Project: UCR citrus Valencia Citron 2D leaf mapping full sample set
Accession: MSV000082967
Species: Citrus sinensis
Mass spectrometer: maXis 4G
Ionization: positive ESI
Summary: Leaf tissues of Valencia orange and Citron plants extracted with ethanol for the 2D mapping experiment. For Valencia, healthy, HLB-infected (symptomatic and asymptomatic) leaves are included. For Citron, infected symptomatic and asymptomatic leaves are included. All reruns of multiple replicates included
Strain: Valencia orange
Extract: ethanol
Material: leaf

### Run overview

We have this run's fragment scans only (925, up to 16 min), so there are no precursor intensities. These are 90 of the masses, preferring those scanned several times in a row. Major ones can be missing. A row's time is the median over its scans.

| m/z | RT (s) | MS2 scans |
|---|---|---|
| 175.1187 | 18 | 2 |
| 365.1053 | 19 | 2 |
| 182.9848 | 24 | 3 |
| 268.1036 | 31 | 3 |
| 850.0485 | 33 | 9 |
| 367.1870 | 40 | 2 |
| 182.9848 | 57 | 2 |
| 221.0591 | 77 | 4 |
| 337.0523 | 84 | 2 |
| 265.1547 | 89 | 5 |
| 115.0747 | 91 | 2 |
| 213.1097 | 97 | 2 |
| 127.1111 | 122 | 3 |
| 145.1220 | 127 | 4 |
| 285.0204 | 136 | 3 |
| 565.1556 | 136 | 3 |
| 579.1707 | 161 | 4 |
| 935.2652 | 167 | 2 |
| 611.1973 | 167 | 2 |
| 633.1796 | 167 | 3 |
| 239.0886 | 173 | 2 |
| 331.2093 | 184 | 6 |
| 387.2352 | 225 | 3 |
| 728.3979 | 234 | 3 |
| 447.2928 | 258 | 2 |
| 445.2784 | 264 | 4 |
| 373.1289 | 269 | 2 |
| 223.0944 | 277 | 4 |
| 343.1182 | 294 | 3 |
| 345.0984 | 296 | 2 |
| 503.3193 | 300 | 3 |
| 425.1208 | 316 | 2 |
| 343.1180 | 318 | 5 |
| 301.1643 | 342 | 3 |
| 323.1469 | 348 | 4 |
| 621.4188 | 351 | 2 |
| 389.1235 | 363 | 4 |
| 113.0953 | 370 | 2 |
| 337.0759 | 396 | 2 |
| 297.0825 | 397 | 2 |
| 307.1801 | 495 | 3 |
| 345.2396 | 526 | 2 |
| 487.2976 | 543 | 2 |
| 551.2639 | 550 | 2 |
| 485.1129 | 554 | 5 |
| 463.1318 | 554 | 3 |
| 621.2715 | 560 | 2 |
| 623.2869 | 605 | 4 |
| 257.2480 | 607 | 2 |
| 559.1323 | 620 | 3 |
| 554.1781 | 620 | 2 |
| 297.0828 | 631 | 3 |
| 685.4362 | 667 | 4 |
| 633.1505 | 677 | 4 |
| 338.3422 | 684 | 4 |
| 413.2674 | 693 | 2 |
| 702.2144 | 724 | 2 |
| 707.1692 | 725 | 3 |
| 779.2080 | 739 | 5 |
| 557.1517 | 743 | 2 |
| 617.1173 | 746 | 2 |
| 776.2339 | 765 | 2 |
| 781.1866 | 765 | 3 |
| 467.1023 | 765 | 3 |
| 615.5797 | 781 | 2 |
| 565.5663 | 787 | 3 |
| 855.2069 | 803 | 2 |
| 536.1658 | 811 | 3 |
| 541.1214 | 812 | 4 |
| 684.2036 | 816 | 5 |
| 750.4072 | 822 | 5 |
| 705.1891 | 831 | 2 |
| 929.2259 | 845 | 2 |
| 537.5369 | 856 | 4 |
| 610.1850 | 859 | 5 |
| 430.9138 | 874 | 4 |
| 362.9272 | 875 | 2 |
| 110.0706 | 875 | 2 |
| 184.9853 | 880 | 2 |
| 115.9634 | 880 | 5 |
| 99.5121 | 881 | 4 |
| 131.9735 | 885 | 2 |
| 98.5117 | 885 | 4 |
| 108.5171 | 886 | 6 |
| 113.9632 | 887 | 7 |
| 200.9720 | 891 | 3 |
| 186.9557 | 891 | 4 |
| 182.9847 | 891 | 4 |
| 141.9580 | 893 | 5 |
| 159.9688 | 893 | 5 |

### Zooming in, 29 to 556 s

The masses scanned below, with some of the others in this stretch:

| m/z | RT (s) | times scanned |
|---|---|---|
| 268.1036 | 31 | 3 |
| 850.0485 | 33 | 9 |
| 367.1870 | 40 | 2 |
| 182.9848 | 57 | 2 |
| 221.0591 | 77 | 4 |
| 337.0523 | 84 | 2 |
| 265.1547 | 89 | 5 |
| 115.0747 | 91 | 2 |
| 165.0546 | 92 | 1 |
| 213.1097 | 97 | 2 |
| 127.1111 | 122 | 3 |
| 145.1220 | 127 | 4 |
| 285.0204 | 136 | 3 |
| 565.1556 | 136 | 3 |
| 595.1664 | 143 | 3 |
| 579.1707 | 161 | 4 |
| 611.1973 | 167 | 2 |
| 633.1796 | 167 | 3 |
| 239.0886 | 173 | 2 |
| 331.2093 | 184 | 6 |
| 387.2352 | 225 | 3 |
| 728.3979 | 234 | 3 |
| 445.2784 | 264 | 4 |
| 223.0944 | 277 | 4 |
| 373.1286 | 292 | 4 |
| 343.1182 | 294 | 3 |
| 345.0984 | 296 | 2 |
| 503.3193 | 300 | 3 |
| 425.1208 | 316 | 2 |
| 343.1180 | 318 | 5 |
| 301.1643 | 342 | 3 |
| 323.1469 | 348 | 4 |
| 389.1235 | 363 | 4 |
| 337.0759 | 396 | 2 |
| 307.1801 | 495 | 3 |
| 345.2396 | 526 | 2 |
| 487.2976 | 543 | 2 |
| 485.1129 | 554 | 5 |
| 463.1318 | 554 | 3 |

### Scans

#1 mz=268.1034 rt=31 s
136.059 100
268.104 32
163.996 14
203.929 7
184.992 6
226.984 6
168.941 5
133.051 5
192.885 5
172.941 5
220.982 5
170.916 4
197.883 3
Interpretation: Tentative composition C10H14N5O4+. Confidence 0.68.
Peaks:
- 268.104 C10H14N5O4+ precursor
- 136.059 C4H10NO4+
- 133.051 C6H5N4+

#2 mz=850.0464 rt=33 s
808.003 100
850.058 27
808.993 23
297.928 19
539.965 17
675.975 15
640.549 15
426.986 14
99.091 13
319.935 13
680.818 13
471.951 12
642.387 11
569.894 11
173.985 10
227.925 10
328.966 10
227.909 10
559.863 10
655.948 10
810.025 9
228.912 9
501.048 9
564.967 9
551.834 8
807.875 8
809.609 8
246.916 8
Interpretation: Neutral losses: C3H6 to 808.003.

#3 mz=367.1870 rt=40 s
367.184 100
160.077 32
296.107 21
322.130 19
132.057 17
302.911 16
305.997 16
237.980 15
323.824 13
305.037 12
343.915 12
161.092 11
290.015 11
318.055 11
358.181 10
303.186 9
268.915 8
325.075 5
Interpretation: Composition C18H27N2O6+; not identified further. This scan alone may not settle the call.

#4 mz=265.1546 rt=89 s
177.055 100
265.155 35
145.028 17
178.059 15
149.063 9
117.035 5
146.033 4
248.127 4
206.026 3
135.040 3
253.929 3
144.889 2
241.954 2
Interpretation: Neutral formula C14H20N2O3 ([M+H]+); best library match Feruloylputrescine, SMILES c1cc(C=CC(=O)NCCCCN)cc(OC)c1O. Compound class: Phenylpropanoids and polyketides > Cinnamic acids and derivatives.
Peaks:
- 265.155 C14H21N2O3+ precursor
- 248.127 C14H18NO3+
- 177.055 C10H9O3+ feruloyl acylium
- 145.028 C9H5O2+

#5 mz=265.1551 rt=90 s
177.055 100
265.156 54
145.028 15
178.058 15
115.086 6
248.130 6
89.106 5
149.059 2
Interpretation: [M+H]+, C14H20N2O3, COc1cc(C=CC(=O)NCCCCN)ccc1O, Feruloylputrescine [level 2].
Peaks:
- 265.156 C14H21N2O3+ precursor
- 177.055 C10H9O3+ feruloyl acylium
- 145.028 C9H5O2+
- 115.086 C5H11N2O+
- 89.106 C4H13N2+

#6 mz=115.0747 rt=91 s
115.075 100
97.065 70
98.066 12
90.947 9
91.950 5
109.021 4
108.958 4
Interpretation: Ion C6H11O2+, likely [M+H]+ of C6H10O2; structure open. Confidence 0.92.
Peaks:
- 115.075 C6H11O2+ precursor
- 97.065 C6H9O+
Ranked candidates for C6H10O2 [M+H]+:
- Hexane-2,5-dione, CC(=O)CCC(C)=O 0.18
- 5-Hexanolide, CC1CCCC(=O)O1 0.04
- Gamma-Caprolactone, CCC1CCC(=O)O1 0.03
- something else 0.75

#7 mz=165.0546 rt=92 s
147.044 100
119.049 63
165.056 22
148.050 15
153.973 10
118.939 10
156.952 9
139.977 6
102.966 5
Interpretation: Composition C9H9O3+; not identified further. Confidence 1.00. Class: Cinnamic acids and derivatives.
Peaks:
- 147.044 C9H7O2+
- 119.049 C8H7O+

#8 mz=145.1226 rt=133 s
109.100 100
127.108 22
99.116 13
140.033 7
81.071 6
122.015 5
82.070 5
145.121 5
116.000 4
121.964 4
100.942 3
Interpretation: Ion C8H17O2+, likely [M+H]+ of C8H16O2; structure open. Confidence 0.92.
Peaks:
- 145.121 C8H17O2+ precursor
- 109.100 C8H13+
- 99.116 C7H15+
- 81.071 C6H9+
Ranked candidates for C8H16O2 [M+H]+:
- 2,2,3-trimethyloxan-4-ol, CC1C(O)CCOC1(C)C 0.11
- 2,2-diethyloxolan-3-ol, CCC1(CC)OCCC1O 0.04
- something else 0.85

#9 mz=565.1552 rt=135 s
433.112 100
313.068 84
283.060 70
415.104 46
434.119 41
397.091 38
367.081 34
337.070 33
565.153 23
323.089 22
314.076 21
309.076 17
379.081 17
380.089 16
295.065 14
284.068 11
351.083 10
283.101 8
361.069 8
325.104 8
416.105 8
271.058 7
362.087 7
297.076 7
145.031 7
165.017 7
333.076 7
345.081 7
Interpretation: Ion C26H29O14+, likely [M+H]+ of C26H28O14; structure open. Confidence 0.92.
Peaks:
- 565.153 C26H29O14+ precursor
- 433.112 C21H21O10+
- 397.091 C21H17O8+
- 367.081 C20H15O7+
- 351.083 C20H15O6+
- 345.081 C14H17O10+
- 337.070 C19H13O6+
- 325.104 C19H17O5+
- 323.089 C19H15O5+
- 313.068 C17H13O6+
- 309.076 C18H13O5+
- 297.076 C17H13O5+
- 295.065 C10H15O10+
- 283.101 C10H19O9+
- 283.060 C16H11O5+
- 271.058 C15H11O5+
- 165.017 C8H5O4+
Ranked candidates for C26H28O14 [M+H]+:
- O=c1cc(-c2ccc(O)cc2)oc2c(C3OC(CO)C(O)C(O)C3OC3OCC(O)C(O)C3O)c(O)cc(O)c12 0.33
- Isovitexin 2''-O-arabinoside, O=c1cc(-c2ccc(O)cc2)oc2cc(O)c(C3OC(CO)C(O)C(O)C3OC3OCC(O)C(O)C3O)c(O)c12 0.13
- something else 0.54

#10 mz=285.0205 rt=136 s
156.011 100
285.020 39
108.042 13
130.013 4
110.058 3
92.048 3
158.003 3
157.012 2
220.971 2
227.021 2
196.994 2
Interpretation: Neutral formula C10H9ClN4O2S ([M+H]+); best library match Sulfachloropyridazine, SMILES Nc1ccc(S(=O)(=O)Nc2ccc(Cl)nn2)cc1. Could also be Sulfaclozine (Nc1ccc(S(=O)(=O)Nc2cncc(Cl)n2)cc1). Class: Benzenoids / Benzene and substituted derivatives.
Peaks:
- 285.020 C10H10ClN4O2S+ precursor
- 156.011 C6H6NO2S+
- 92.048 C6H6N+

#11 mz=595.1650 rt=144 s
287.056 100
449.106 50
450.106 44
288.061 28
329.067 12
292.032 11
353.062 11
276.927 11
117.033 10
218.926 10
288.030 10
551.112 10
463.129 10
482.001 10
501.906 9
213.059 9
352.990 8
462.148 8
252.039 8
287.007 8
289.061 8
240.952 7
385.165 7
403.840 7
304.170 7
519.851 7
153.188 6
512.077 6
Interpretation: Composition C27H31O15+; not identified further. Confidence 1.00. Class: Flavonoids.
Peaks:
- 449.106 C21H21O11+
- 385.165 C22H25O6+
- 353.062 C19H13O7+
- 329.067 C17H13O7+
- 287.056 C15H11O6+
- 213.059 C6H13O8+
- 117.033 C8H5O+

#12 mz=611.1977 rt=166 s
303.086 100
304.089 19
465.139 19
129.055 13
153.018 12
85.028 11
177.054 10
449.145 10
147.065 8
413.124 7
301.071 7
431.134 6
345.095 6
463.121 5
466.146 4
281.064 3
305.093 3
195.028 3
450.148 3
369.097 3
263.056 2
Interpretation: Neutral formula C28H34O15 ([M+H]+); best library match Hesperidin, SMILES COc1ccc(C2CC(=O)c3c(O)cc(OC4OC(COC5OC(C)C(O)C(O)C5O)C(O)C(O)C4O)cc3O2)cc1O. Ambiguous: 7-[(2-O-alpha-L-Rhamnopyranosyl-beta-D-glucopyranosyl)oxy]-4',5-dihydroxy-3'-methoxyflavanone (COc1cc(C2CC(=O)c3c(O)cc(OC4OC(CO)C(O)C(O)C4OC4OC(C)C(O)C(O)C4O)cc3O2)ccc1O) fits too. Class: Phenylpropanoids and polyketides > Flavonoids.
Peaks:
- 465.139 C22H25O11+
- 449.145 C22H25O10+
- 431.134 C22H23O9+
- 369.097 C20H17O7+
- 345.095 C18H17O7+
- 303.086 C16H15O6+
- 263.056 C13H11O6+
- 195.028 C9H7O5+
- 177.054 C10H9O3+
- 153.018 C7H5O4+
- 147.065 C6H11O4+
- 129.055 C6H9O3+
- 85.028 C4H5O2+

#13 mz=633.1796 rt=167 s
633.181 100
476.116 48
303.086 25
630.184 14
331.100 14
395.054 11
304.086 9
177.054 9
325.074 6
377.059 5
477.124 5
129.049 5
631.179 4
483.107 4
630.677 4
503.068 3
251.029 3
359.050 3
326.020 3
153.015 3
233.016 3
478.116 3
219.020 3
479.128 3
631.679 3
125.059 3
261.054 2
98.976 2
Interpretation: Elutes with scan 12, and together they fit one molecule, C28H34O15, as [M+H]+ there and [M+Na]+ here. Without that clue: [M+Na]+ of C28H34O15: Neohesperidin, COc1ccc(C2CC(=O)c3c(O)cc(OC4OC(CO)C(O)C(O)C4OC4OC(C)C(O)C(O)C4O)cc3O2)cc1O, or an isomer much like it. Confidence 0.91.
Peaks:
- 395.054 C15H16NaO11+
- 303.086 C16H15O6+
- 261.054 C17H9O3+
- 251.029 C13H8NaO4+
- 177.054 C10H9O3+
- 153.015 C5H6NaO4+
- 125.059 C7H9O2+

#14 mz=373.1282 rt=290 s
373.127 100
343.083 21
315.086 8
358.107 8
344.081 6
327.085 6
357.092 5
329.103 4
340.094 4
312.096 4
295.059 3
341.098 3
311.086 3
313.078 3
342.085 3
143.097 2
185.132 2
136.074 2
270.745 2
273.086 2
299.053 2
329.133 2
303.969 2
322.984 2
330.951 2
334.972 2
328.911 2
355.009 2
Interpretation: Ion C20H21O7+, likely [M+H]+ of C20H20O7; structure open. Confidence 1.00.
Peaks:
- 373.127 C20H21O7+ precursor
- 343.083 C18H15O7+
- 329.103 C18H17O6+
- 327.085 C18H15O6+
- 315.086 C17H15O6+
- 299.053 C16H11O6+
- 295.059 C17H11O5+
- 185.132 C14H17+
Ranked candidates for C20H20O7 [M+H]+:
- Sinensetin, COc1ccc(-c2cc(=O)c3c(OC)c(OC)c(OC)cc3o2)cc1OC 0.24
- 4-(3,4-dimethoxyphenyl)-5,6,7-trimethoxychromen-2-one, COc1ccc(-c2cc(=O)oc3cc(OC)c(OC)c(OC)c23)cc1OC 0.09
- 2-(2,3-dimethoxyphenyl)-3,7,8-trimethoxychromen-4-one, COc1cccc(-c2oc3c(OC)c(OC)ccc3c(=O)c2OC)c1OC 0.07
- 3,7,8,3',4'-pentamethoxyflavone, COc1ccc(-c2oc3c(OC)c(OC)ccc3c(=O)c2OC)cc1OC 0.03
- something else 0.57

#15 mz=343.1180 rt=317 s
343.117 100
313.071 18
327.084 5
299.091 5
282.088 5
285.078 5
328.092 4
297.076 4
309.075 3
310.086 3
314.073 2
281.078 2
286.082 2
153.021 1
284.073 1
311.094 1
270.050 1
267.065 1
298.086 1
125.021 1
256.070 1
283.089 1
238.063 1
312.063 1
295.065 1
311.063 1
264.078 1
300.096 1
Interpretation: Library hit: Scutellarein tetramethyl ether; C19H18O6; [M+H]+; COc1ccc(-c2cc(=O)c3c(OC)c(OC)c(OC)cc3o2)cc1. (Flavonoids).
Peaks:
- 343.117 C19H19O6+ precursor
- 327.084 C18H15O6+
- 313.071 C17H13O6+
- 309.075 C18H13O5+
- 299.091 C17H15O5+
- 297.076 C17H13O5+
- 281.078 C17H13O4+
- 267.065 C16H11O4+

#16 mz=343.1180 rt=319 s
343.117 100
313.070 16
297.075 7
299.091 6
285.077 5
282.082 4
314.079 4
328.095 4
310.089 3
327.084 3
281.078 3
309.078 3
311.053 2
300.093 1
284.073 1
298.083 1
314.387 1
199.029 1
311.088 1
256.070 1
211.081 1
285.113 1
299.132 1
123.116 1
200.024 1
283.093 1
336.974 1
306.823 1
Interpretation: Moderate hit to Scutellarein tetramethyl ether, COc1ccc(-c2cc(=O)c3c(OC)c(OC)c(OC)cc3o2)cc1; C19H18O6 as [M+H]+. The formula is firmer than the structure.
Peaks:
- 343.117 C19H19O6+ precursor
- 327.084 C18H15O6+
- 313.070 C17H13O6+
- 311.088 C18H15O5+
- 299.091 C17H15O5+
- 297.075 C17H13O5+
- 285.077 C16H13O5+
- 281.078 C17H13O4+

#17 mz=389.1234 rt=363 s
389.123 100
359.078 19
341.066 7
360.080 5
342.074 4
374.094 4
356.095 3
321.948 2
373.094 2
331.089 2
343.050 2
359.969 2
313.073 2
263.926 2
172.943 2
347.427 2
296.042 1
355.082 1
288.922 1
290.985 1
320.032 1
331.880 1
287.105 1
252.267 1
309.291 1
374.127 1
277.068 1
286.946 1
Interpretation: Ion C20H21O8+, likely [M+H]+ of C20H20O8; structure open. Confidence 0.98. Class: Flavonoids.
Peaks:
- 389.123 C20H21O8+ precursor
- 359.078 C18H15O8+
- 355.082 C19H15O7+
- 341.066 C18H13O7+
- 277.068 C14H13O6+
Ranked candidates for C20H20O8 [M+H]+:
- 5-Demethylnobiletin, COc1ccc(-c2cc(=O)c3c(O)c(OC)c(OC)c(OC)c3o2)cc1OC 0.07
- UNII-8YB4C23QVN, COc1ccc(-c2cc(=O)c3c(OC)c(OC)c(O)c(OC)c3o2)cc1OC 0.04
- something else 0.89

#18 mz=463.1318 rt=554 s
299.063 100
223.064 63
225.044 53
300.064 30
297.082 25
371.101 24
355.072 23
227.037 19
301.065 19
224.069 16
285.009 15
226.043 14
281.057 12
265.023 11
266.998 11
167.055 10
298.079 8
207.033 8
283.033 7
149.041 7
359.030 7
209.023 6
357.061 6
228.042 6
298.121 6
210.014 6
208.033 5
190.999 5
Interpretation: Likely siloxane background ion. Confidence 0.92.

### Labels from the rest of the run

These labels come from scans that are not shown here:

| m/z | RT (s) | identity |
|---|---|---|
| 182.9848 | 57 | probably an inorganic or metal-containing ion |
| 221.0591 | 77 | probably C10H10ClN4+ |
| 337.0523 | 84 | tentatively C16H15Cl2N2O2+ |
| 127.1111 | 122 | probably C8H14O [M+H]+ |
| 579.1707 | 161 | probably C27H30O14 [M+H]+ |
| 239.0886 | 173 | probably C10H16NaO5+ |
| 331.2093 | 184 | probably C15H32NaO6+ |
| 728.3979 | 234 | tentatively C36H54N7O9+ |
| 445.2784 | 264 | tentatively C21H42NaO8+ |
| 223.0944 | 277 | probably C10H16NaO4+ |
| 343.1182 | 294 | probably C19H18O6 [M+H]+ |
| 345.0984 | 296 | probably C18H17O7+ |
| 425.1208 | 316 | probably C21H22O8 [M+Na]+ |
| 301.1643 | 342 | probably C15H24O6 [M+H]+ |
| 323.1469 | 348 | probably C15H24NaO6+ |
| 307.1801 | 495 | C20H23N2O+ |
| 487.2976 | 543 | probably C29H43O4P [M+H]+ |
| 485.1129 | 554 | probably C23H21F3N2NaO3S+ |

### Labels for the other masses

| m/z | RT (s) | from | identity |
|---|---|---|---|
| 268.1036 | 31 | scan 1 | tentatively C10H14N5O4+ |
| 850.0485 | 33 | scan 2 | not assigned |
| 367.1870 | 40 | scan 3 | probably C18H27N2O6+ |
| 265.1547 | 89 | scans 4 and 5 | putatively Feruloylputrescine, C14H20N2O3 [M+H]+ |
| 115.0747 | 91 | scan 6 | probably C6H10O2 [M+H]+ |
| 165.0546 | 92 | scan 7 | C9H9O3+ |
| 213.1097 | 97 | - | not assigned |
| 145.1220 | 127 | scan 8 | probably C8H16O2 [M+H]+ |
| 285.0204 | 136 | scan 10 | putatively Sulfachloropyridazine or an isomer, C10H9ClN4O2S [M+H]+, often an added standard |
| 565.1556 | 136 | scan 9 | probably C26H28O14 [M+H]+ |
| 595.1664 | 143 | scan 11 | C27H31O15+ |
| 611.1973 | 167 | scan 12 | putatively Hesperidin or an isomer, C28H34O15 [M+H]+ |
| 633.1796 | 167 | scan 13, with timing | Neohesperidin or an isomer, C28H34O15 [M+Na]+, though it may just be [M+Na]+ of the molecule that gives 611.1973 (putatively Hesperidin or an isomer) |
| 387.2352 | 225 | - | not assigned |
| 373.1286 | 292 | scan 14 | probably C20H20O7 [M+H]+ |
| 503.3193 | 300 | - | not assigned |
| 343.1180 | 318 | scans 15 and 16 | putatively Scutellarein tetramethyl ether, C19H18O6 [M+H]+ |
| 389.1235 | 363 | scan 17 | probably C20H20O8 [M+H]+ |
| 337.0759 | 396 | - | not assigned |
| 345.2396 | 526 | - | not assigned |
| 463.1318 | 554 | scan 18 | probably a siloxane background ion |